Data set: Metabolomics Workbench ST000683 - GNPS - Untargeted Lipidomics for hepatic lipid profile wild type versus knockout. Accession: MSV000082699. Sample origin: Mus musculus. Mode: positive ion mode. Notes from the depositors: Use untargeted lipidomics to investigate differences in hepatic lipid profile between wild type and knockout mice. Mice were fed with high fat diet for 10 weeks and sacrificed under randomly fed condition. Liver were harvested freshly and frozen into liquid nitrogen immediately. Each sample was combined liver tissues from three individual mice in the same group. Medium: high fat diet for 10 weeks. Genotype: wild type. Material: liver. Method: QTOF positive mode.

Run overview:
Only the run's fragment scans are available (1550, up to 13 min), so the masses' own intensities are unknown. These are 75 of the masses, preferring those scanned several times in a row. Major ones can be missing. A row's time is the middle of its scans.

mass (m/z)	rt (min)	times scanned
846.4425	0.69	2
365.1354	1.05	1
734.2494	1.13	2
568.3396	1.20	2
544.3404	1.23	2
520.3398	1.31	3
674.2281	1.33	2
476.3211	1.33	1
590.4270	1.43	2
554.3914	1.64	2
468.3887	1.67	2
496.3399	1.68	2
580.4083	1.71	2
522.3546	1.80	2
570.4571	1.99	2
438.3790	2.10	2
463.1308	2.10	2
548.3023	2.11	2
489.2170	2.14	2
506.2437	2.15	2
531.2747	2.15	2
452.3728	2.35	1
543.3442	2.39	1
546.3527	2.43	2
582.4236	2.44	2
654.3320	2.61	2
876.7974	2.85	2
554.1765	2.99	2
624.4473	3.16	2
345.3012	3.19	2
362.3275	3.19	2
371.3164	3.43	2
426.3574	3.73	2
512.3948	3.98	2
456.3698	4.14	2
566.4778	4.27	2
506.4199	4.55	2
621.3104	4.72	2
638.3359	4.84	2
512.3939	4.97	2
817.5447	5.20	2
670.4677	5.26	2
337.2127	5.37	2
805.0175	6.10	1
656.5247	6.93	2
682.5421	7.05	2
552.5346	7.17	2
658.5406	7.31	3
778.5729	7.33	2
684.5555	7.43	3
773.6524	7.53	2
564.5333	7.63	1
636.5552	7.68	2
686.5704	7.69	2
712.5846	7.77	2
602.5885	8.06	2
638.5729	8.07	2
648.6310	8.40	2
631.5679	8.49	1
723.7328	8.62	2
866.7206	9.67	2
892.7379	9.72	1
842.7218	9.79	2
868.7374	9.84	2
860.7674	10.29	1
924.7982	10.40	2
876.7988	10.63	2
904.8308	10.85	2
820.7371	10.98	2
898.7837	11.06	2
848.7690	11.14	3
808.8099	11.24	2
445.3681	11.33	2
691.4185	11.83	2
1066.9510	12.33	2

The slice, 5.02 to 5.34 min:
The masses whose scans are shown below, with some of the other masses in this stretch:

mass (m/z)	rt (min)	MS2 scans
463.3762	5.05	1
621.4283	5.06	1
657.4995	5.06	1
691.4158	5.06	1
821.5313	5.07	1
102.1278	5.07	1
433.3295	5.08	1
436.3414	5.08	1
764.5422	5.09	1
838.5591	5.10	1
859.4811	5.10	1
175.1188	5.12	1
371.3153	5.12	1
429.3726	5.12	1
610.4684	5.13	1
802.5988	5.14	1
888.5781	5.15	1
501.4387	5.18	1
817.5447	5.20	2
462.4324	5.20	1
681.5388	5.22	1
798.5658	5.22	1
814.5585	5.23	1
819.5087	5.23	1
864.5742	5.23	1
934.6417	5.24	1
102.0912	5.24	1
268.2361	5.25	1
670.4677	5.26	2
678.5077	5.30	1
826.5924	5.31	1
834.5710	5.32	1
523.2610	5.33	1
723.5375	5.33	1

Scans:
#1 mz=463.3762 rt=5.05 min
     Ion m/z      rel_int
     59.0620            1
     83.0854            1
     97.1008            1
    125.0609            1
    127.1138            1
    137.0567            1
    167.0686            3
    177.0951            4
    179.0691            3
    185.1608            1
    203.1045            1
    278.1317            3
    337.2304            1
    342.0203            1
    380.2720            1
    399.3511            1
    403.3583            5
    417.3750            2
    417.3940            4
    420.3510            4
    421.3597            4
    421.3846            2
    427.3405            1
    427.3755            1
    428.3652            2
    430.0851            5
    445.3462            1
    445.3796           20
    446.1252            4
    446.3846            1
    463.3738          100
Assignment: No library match. Formula: undetermined. Mass differences fit C2H4O2 to 403.3583. By mass alone: 125.0609 C7H9O2+, 97.1008 C7H13+.

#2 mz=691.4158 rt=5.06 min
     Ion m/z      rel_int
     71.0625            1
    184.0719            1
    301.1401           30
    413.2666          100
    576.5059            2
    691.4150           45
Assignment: Best ion formula, uncertain: C40H60NaO8+. This scan alone may not settle the call. Estimated probability 0.81.

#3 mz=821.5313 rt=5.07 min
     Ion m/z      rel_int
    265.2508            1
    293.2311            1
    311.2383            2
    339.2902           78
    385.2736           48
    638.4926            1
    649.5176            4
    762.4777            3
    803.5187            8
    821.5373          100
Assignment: Best ion formula, uncertain: C46H78O10P+.

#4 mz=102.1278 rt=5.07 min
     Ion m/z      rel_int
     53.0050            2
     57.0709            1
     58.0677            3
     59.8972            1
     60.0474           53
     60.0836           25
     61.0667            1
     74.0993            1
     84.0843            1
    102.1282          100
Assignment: Best ion formula, uncertain: C6H16N+.

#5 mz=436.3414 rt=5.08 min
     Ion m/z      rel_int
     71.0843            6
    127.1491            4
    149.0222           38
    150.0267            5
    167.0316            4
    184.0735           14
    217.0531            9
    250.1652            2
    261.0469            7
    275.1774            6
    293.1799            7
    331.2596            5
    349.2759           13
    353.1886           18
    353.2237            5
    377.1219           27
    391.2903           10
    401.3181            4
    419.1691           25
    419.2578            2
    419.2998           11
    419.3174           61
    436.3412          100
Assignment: Best ion formula, uncertain: C26H46NO4+.

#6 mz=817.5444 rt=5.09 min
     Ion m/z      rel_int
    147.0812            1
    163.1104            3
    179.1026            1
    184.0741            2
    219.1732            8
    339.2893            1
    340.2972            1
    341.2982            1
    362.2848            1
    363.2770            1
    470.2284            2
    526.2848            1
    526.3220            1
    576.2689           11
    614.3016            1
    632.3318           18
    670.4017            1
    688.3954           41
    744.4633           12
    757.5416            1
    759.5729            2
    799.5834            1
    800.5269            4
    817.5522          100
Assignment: Best ion formula, uncertain: C48H73N4O7+. This scan alone may not settle the call. Estimated probability 0.66.

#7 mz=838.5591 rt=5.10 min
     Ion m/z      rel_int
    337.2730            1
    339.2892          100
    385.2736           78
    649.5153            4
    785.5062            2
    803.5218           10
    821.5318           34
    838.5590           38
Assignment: Best ion formula, uncertain: C46H81NO10P+.

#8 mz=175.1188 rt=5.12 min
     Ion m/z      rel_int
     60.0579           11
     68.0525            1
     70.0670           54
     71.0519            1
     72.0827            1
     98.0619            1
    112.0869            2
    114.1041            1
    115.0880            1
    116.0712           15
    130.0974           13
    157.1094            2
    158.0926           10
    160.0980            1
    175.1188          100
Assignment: Arginine, C6H14N4O2, [M+H]+, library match (level 2). SMILES N=C(N)NCCCC(N)C(=O)O. Belongs to Organic acids and derivatives > Carboxylic acids and derivatives.

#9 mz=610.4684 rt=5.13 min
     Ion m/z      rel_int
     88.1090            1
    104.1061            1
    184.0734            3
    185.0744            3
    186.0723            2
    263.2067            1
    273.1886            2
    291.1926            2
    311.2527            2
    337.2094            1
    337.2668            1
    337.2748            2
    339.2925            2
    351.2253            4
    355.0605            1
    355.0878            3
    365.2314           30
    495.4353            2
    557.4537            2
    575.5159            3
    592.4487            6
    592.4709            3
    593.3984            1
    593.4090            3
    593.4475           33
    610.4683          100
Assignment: Best ion formula, uncertain: C35H64NO7+. This scan alone may not settle the call.

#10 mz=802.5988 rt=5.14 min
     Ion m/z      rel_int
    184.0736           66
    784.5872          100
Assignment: Ion C44H85NO9P+, likely [M+H]+ of C44H84NO9P; structure open. Estimated probability 0.73.

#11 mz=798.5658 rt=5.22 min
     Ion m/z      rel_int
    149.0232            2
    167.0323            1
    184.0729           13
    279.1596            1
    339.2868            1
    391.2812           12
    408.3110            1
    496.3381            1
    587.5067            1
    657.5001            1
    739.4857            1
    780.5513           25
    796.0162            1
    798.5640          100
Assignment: Ion C44H81NO9P+, likely [M+H]+ of C44H80NO9P; structure open. Estimated probability 0.90. Class: Glycerophospholipids.

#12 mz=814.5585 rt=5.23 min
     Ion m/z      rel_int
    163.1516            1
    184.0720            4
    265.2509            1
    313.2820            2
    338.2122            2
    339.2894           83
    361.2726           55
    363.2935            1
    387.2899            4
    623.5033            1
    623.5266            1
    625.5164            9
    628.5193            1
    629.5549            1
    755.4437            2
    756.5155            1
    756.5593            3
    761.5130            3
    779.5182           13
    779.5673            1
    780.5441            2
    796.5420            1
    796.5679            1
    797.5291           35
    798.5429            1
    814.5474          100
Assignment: Ion C44H81NO10P+, likely [M+NH4]+ of C44H77O10P; structure open. Estimated probability 0.99. Class: Glycerophospholipids.

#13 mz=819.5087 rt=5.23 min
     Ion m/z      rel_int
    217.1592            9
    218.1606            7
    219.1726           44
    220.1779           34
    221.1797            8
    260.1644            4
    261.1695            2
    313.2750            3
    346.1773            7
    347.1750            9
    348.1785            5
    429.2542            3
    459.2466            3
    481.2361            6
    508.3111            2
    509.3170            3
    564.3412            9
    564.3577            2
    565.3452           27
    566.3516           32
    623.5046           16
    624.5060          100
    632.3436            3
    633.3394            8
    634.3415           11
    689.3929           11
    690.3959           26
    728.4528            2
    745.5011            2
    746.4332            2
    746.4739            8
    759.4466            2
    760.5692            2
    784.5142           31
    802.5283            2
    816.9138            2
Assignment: Comes out with scan 12, and the two masses fit one molecule, C44H77O10P, as [M+NH4]+ there and [M+Na]+ here. The ion is then C44H77NaO10P+.

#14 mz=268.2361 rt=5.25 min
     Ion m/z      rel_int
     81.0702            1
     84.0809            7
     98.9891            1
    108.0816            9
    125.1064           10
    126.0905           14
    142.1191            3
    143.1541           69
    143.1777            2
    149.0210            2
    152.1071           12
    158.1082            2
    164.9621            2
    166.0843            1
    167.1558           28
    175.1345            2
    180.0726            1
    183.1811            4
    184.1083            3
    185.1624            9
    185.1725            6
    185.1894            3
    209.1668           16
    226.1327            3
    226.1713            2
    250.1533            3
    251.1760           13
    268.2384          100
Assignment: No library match. Formula: undetermined. By mass alone: 143.1541 C8H19N2+.

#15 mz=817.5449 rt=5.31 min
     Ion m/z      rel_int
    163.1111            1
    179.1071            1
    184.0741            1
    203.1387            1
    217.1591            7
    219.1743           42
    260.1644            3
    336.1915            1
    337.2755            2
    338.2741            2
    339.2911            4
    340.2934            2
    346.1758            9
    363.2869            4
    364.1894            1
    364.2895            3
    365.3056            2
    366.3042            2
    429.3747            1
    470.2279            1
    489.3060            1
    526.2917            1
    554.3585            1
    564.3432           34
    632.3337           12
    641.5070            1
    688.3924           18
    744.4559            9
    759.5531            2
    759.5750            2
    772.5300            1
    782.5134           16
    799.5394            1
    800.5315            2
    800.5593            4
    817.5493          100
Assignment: Ion C48H73N4O7+, likely [M+NH4]+ of C48H69N3O7; structure open. Estimated probability 0.73. Class: Benzene and substituted derivatives.
Possible structures for C48H69N3O7 [M+NH4]+ (probability):
  CC(C)(C)c1cc(Cn2c(=O)n(Cc3cc(C(C)(C)C)c(O)c(C(C)(C)C)c3)c(=O)n(C(O)c3cc(C(C)(C)C)c(O)c(C(C)(C)C)c3)c2=O)cc(C(C)(C)C)c1O (in silico) 0.12
  CC(C)(C)c1cc(Cn2c(=O)n(Cc3cc(C(C)(C)C)c(O)c(C(C)(C)C)c3)c(=O)n(Cc3cc(C(C)(C)C)c(O)c(C(C)(C)CO)c3)c2=O)cc(C(C)(C)C)c1O (in silico) 0.04
  not listed 0.84

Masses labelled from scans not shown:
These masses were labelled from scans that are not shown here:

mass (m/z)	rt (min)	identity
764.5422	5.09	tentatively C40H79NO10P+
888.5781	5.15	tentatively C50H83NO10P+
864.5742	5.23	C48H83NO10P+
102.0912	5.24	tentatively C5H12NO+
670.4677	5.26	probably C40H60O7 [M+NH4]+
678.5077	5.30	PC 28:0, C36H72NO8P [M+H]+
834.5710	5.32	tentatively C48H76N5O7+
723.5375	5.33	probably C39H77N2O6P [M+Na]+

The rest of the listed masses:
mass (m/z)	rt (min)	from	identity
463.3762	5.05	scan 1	no label
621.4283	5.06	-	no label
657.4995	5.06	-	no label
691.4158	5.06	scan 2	tentatively C40H60NaO8+
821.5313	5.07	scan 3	tentatively C46H78O10P+
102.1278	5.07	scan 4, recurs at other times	tentatively C6H16N+ (perhaps background, or a peak's tail)
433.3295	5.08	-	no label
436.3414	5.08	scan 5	tentatively C26H46NO4+
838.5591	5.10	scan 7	tentatively C46H81NO10P+
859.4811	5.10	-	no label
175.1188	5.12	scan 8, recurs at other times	putatively Arginine, C6H14N4O2 [M+H]+ (perhaps background, or a peak's tail)
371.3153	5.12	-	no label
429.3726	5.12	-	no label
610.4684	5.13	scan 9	tentatively C35H64NO7+
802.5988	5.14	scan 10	probably C44H84NO9P [M+H]+
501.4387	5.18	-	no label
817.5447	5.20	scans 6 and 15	probably C48H69N3O7 [M+NH4]+
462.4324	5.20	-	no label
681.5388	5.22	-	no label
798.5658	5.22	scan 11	probably C44H80NO9P [M+H]+
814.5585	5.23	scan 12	probably C44H77O10P [M+NH4]+
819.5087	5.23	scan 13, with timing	probably [M+Na]+ of the molecule that gives 814.5585 (C44H77O10P)
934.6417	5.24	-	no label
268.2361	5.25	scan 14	no label
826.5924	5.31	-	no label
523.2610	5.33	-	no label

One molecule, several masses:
- At 5.23 min, 2 masses probably come from one molecule, C44H77O10P: 814.5585 [M+NH4]+ and 819.5087 [M+Na]+.